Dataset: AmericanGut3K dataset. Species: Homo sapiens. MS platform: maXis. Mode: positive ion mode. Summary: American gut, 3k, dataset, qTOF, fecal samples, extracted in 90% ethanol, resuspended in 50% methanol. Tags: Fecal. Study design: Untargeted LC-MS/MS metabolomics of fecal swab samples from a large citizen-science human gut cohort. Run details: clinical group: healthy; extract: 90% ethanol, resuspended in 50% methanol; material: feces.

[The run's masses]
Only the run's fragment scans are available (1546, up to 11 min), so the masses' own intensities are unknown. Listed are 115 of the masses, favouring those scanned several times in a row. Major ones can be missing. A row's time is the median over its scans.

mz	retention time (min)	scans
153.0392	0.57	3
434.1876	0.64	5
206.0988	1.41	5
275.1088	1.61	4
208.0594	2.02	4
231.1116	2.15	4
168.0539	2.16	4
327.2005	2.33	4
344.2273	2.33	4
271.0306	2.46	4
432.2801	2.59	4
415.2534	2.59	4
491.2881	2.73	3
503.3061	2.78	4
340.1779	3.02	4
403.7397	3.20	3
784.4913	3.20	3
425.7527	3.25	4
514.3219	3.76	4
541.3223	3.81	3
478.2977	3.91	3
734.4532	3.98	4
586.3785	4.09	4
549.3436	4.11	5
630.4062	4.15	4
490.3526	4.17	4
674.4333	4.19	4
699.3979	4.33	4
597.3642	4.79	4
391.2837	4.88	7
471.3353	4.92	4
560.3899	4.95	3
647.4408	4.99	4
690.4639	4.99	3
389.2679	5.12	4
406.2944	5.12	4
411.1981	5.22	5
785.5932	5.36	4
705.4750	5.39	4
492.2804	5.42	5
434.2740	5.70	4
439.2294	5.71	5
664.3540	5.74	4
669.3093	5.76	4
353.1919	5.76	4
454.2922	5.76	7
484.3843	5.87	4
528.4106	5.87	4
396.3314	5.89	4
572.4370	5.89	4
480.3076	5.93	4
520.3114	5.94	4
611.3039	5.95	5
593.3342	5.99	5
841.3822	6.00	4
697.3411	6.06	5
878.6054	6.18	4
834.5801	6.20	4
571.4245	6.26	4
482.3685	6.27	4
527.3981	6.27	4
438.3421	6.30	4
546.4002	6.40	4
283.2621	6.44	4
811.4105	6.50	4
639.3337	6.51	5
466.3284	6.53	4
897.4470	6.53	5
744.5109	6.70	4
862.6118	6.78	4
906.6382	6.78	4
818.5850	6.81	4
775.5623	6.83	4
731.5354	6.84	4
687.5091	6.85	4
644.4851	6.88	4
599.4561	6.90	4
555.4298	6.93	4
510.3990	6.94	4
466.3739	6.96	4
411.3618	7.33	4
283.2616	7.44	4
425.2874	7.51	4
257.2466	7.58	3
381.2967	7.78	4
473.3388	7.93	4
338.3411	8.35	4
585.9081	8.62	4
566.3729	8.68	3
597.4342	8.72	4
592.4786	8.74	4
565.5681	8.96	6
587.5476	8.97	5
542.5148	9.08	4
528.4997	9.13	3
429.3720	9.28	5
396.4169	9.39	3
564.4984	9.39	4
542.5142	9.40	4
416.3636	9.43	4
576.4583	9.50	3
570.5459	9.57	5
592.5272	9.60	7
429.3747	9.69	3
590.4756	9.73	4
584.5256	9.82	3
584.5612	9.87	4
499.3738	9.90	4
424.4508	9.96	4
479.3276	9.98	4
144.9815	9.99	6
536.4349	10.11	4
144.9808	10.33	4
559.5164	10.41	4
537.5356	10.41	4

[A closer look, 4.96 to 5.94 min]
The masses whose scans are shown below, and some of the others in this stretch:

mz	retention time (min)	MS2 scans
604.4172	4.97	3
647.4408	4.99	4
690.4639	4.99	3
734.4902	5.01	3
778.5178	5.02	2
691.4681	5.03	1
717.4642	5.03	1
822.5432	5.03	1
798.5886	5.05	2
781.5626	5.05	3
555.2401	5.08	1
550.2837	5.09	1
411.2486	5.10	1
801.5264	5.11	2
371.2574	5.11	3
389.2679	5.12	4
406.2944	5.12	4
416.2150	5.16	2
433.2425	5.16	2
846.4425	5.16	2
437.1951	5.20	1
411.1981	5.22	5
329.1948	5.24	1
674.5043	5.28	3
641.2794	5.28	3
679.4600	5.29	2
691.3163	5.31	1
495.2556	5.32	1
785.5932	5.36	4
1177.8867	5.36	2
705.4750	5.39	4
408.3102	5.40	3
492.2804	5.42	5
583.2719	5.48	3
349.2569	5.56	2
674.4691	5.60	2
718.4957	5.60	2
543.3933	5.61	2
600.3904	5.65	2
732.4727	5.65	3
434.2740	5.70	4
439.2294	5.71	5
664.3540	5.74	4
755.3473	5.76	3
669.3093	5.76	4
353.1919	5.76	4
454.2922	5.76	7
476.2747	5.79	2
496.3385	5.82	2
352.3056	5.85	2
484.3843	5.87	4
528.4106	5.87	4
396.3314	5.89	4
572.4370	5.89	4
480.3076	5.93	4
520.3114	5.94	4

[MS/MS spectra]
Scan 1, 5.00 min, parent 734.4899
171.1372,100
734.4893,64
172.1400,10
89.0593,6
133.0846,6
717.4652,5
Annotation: [M+NH4]+ of C34H68O15, probably CCCCCCCC(=O)OCCOCCOCCOCCOCCOCCOCCOCCOCCOCCOCCOCCOCCO. Likely class: Fatty Acyls.
Assigned peaks: 89.0593 C4H9O2+ (piece *CCOCCO); 133.0846 C6H13O3+ (piece *CCOCCOCCO); 171.1372 C10H19O2+ (piece *CCOC(=O)CCCCCCC); 717.4652 C34H69O15+; 734.4893 C34H72NO15+ (precursor)
Ranked candidates for C34H68O15 [M+NH4]+: CCCCCCCC(=O)OCCOCCOCCOCCOCCOCCOCCOCCOCCOCCOCCOCCOCCO, p=0.74; CCCCC(CC)C(=O)OCCOCCOCCOCCOCCOCCOCCOCCOCCOCCOCCOCCOCCO, p=0.04; other, p=0.22

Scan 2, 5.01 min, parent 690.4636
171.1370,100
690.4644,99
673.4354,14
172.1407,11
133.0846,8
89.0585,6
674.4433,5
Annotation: [M+NH4]+ of C32H64O14, probably CCCCCCCC(=O)OCCOCCOCCOCCOCCOCCOCCOCCOCCOCCOCCOCCO. Likely class: Fatty Acyls.
Assigned peaks: 89.0585 C4H9O2+ (piece *CCOCCO); 171.1370 C10H19O2+ (piece *CCOC(=O)CCCCCCC); 673.4354 C32H65O14+; 690.4644 C32H68NO14+ (precursor)
Ranked candidates for C32H64O14 [M+NH4]+: CCCCCCCC(=O)OCCOCCOCCOCCOCCOCCOCCOCCOCCOCCOCCOCCO, p=0.78; other, p=0.22

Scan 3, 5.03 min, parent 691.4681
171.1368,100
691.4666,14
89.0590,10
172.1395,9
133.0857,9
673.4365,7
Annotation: Tentatively CCCCCCCC(=O)OCCOCCOCCOCCOCCOCCOCCOCCOCCOCCOCCOCCO (C32H64O14, [M+NH4]+). Likely class: Fatty Acyls. What was isolated is the M+1 isotope of that ion.

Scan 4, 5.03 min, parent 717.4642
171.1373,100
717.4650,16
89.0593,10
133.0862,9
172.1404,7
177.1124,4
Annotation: Appears at about the same time as scan 1, and together they fit one molecule, C34H68O15, as [M+NH4]+ there and [M+H]+ here. [M+H]+ of C34H68O15, probably CCCCCCCC(=O)OCCOCCOCCOCCOCCOCCOCCOCCOCCOCCOCCOCCOCCO. Likely class: Fatty Acyls.
Assigned peaks: 89.0593 C4H9O2+ (piece *CCOCCO); 133.0862 C6H13O3+ (piece *CCOCCOCCO); 171.1373 C10H19O2+ (piece *CCOC(=O)CCCCCCC); 177.1124 C8H17O4+ (piece *CCOCCOCCOCCO); 717.4650 C34H69O15+ (precursor)
Ranked candidates for C34H68O15 [M+H]+: CCCCCCCC(=O)OCCOCCOCCOCCOCCOCCOCCOCCOCCOCCOCCOCCOCCO, p=0.72; other, p=0.28

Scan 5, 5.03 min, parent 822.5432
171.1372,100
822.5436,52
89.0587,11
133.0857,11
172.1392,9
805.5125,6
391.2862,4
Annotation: [M+NH4]+ of C38H76O17, probably CCCCCCCC(=O)OCCOCCOCCOCCOCCOCCOCCOCCOCCOCCOCCOCCOCCOCCOCCO. Likely class: Fatty Acyls.
Assigned peaks: 89.0587 C4H9O2+ (piece *CCOCCO); 133.0857 C6H13O3+ (piece *CCOCCOCCO); 171.1372 C10H19O2+ (piece *CCOC(=O)CCCCCCC); 805.5125 C38H77O17+; 822.5436 C38H80NO17+ (precursor)
Ranked candidates for C38H76O17 [M+NH4]+: CCCCCCCC(=O)OCCOCCOCCOCCOCCOCCOCCOCCOCCOCCOCCOCCOCCOCCOCCO, p=0.72; CCCCC(CC)C(=O)OCCOCCOCCOCCOCCOCCOCCOCCOCCOCCOCCOCCOCCOCCOCCO, p=0.04; other, p=0.24

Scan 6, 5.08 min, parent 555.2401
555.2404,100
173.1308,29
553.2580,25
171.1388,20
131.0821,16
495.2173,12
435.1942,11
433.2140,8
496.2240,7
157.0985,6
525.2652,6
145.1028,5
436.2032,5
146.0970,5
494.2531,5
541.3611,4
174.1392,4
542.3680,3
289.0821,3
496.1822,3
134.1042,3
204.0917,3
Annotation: Best ion formula, uncertain: C25H40NaO12+. Another ion of the same compound would help confirm this.

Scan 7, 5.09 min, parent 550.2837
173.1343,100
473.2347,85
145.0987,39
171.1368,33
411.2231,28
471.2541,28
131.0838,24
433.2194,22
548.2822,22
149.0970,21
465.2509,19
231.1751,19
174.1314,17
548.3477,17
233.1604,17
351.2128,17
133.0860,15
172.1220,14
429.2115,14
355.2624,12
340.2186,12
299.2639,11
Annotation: Best ion formula, uncertain: C25H44NO12+. This scan alone may not settle the call. Some main peaks are unassigned, so the spectrum may be mixed.

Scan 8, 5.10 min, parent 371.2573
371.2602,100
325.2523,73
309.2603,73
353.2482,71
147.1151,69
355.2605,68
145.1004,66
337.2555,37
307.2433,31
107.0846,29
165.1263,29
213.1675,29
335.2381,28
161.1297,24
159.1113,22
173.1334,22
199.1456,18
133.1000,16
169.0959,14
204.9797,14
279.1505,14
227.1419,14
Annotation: Losses from the precursor: CH2O2 to 325.2523. Small ions: 145.1004 C11H13+, 107.0846 C8H11+.

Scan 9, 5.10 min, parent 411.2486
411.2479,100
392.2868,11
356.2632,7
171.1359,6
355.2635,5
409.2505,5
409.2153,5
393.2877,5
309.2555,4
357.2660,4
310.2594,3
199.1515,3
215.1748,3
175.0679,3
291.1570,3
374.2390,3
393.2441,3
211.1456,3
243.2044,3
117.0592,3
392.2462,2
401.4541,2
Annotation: Best ion formula, uncertain: C24H36NaO4+. This scan alone may not settle the call.

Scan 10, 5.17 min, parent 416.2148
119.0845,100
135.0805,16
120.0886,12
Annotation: Small ions: 135.0805 C9H11O+, 119.0845 C9H11+.

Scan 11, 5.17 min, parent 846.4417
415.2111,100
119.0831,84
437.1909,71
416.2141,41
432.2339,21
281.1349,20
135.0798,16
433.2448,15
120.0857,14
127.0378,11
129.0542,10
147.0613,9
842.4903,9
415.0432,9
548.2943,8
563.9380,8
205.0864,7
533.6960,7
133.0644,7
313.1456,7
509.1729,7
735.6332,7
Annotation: Best ion formula, uncertain: C48H64NO12+. Another ion of the same compound would help confirm this.
Assigned peaks: 127.0378 C6H7O3+; 129.0542 C6H9O3+; 133.0644 C9H9O+; 135.0798 C9H11O+; 205.0864 C12H13O3+; 415.2111 C24H31O6+; 437.1909 C33H25O+

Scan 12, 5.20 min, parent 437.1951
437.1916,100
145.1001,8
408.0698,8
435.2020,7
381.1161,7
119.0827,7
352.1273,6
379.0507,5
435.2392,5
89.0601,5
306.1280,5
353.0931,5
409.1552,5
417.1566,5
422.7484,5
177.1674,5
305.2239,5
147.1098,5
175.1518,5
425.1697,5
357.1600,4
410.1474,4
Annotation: Best ion formula, uncertain: C24H30NaO6+. This scan alone may not settle the call.

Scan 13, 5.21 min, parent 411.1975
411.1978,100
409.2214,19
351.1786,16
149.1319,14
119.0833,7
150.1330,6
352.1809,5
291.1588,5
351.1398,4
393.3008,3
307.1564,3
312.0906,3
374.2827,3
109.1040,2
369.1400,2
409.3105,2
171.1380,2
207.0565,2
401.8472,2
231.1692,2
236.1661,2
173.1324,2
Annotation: Best ion formula, uncertain: C19H32NaO8+. This scan alone may not settle the call.

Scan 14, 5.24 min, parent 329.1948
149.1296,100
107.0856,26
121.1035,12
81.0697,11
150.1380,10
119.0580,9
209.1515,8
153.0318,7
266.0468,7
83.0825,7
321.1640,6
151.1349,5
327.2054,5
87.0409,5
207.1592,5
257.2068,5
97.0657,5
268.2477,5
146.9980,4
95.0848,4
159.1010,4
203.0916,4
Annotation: Best ion formula, uncertain: C17H29O6+. Some main peaks are unassigned, so the spectrum may be mixed.

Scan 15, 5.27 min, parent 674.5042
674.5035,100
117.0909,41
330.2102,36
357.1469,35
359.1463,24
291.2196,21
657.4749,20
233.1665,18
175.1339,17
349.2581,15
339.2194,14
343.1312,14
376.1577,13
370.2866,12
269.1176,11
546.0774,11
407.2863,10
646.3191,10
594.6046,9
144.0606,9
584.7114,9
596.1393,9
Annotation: Ion formula C33H72NO12+; adduct and structure open. This scan alone may not settle the call.

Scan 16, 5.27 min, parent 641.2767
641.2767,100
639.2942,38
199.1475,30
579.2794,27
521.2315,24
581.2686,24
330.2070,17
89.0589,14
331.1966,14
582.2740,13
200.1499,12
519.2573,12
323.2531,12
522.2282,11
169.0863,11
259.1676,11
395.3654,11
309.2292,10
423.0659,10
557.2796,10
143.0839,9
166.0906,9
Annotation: Small ions: 89.0589 C4H9O2+.

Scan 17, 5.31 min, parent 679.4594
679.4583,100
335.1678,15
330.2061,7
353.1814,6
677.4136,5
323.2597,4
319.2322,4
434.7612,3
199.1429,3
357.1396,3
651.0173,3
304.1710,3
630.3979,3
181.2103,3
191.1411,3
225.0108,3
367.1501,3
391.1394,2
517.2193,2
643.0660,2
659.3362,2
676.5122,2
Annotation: Ion formula C33H68NaO12+; adduct and structure open. Another ion of the same compound would help confirm this.

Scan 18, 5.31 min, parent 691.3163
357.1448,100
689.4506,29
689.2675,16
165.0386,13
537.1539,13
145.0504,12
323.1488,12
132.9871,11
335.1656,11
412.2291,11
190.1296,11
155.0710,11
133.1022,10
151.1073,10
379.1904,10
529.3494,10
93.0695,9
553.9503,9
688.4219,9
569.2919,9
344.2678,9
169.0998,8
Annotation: Small ions: 155.0710 C8H11O3+, 151.1073 C5H15N2O3+, 93.0695 C7H9+.

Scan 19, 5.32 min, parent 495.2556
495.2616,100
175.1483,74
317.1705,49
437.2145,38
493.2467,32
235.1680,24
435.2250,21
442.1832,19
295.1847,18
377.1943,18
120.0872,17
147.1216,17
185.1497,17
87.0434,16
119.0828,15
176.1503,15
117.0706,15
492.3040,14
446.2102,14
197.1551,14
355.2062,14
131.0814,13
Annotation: Small ions: 117.0706 C9H9+, 87.0434 C4H7O2+.

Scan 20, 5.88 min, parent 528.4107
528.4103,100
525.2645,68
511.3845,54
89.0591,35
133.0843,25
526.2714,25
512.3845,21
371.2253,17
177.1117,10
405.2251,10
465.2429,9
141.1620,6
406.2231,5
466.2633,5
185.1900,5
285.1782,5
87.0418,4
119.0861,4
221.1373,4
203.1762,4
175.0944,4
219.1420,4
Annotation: Likely formula C26H54O9 ([M+NH4]+, ion C26H58NO9+).

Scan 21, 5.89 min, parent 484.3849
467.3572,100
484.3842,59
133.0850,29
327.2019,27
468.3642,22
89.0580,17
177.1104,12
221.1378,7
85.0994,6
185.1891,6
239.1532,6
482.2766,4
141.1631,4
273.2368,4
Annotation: [M+NH4]+ of C24H50O8; a weak lead is CCCCCCCCCCOCCOCCOCCOCCOCCOCCOCCO or something close to it. Likely class: Organooxygen compounds.
Assigned peaks: 133.0850 C6H13O3+; 141.1631 C10H21+; 185.1891 C12H25O+; 221.1378 C10H21O5+; 327.2019 C14H31O8+; 467.3572 C24H51O8+; 484.3842 C24H54NO8+ (precursor)

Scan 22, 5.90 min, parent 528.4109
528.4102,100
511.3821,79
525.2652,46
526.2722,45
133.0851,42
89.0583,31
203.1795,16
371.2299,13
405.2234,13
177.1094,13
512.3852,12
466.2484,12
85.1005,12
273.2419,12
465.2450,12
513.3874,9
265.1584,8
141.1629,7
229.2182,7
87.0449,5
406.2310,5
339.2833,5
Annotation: Likely formula C26H54O9 ([M+NH4]+, ion C26H58NO9+).

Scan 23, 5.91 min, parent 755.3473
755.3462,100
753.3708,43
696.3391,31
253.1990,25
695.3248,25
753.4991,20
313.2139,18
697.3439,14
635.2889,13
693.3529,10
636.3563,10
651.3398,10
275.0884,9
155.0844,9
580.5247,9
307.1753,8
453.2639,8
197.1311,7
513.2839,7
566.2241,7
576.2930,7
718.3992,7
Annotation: Best ion formula, uncertain: C35H56NaO16+. Another ion of the same compound would help confirm this.

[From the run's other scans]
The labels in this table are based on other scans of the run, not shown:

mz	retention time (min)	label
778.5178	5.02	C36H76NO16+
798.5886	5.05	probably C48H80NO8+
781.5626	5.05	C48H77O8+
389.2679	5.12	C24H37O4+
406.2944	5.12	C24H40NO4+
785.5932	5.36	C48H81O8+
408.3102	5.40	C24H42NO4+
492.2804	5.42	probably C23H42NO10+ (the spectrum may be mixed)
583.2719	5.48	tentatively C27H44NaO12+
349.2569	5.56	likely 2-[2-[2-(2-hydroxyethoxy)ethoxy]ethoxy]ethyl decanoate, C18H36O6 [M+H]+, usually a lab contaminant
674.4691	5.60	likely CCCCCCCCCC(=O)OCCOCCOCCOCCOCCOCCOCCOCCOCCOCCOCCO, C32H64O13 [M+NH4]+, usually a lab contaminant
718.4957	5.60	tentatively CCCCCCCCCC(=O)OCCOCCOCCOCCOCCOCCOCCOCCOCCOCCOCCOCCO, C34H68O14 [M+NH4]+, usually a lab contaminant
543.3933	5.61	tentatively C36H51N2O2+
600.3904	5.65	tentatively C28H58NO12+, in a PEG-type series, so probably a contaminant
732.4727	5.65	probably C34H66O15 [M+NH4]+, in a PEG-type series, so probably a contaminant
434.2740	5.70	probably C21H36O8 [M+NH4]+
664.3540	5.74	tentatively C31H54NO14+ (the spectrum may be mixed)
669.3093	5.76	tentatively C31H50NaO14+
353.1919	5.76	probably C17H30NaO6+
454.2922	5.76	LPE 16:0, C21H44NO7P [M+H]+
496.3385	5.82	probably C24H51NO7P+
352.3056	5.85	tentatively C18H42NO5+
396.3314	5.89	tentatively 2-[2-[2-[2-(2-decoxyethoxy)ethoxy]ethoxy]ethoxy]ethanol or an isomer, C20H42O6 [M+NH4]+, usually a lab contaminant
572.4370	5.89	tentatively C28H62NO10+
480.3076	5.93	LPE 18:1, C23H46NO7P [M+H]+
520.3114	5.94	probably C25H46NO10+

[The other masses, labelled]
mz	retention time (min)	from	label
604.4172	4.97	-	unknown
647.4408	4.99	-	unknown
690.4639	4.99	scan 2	likely CCCCCCCC(=O)OCCOCCOCCOCCOCCOCCOCCOCCOCCOCCOCCOCCO, C32H64O14 [M+NH4]+, usually a lab contaminant
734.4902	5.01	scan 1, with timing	probably [M+NH4]+ of the molecule that gives 717.4642 (C34H68O15), usually a lab contaminant
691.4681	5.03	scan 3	perhaps an isotope peak of C32H68NO14+
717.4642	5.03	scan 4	likely CCCCCCCC(=O)OCCOCCOCCOCCOCCOCCOCCOCCOCCOCCOCCOCCOCCO, C34H68O15 [M+H]+, usually a lab contaminant
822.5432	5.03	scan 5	likely CCCCCCCC(=O)OCCOCCOCCOCCOCCOCCOCCOCCOCCOCCOCCOCCOCCOCCOCCO, C38H76O17 [M+NH4]+, usually a lab contaminant
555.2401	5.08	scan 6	tentatively C25H40NaO12+
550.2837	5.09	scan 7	tentatively C25H44NO12+ (the spectrum may be mixed)
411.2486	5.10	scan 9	tentatively C24H36NaO4+
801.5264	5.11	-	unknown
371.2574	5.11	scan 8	unknown
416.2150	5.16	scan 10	unknown
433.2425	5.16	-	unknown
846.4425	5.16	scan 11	tentatively C48H64NO12+
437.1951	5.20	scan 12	tentatively C24H30NaO6+
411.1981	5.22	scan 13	tentatively C19H32NaO8+
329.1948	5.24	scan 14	tentatively C17H29O6+ (the spectrum may be mixed)
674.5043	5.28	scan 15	probably C33H72NO12+
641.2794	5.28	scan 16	unknown
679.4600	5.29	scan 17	probably C33H68NaO12+
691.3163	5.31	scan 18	unknown
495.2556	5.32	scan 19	unknown
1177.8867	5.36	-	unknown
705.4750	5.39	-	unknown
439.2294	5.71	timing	probably [M+Na]+ of the molecule that gives 434.2740 (C21H36O8)
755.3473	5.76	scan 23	tentatively C35H56NaO16+
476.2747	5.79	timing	probably [M+Na]+ of the molecule that gives 454.2922 (LPE 16:0)
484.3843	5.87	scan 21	tentatively CCCCCCCCCCOCCOCCOCCOCCOCCOCCOCCO or an isomer, C24H50O8 [M+NH4]+, usually a lab contaminant
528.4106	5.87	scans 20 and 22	probably C26H54O9 [M+NH4]+

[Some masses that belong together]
- At 5.03 min, 2 masses probably come from one molecule, likely CCCCCCCC(=O)OCCOCCOCCOCCOCCOCCOCCOCCOCCOCCOCCOCCOCCO (C34H68O15), usually a lab contaminant: 717.4642 [M+H]+ and 734.4902 [M+NH4]+.
- At 5.70 min, 2 masses probably come from one molecule, C21H36O8: 434.2740 [M+NH4]+ and 439.2294 [M+Na]+.
- At 5.76 min, 2 masses probably come from one molecule, LPE 16:0 (C21H44NO7P): 454.2922 [M+H]+ and 476.2747 [M+Na]+.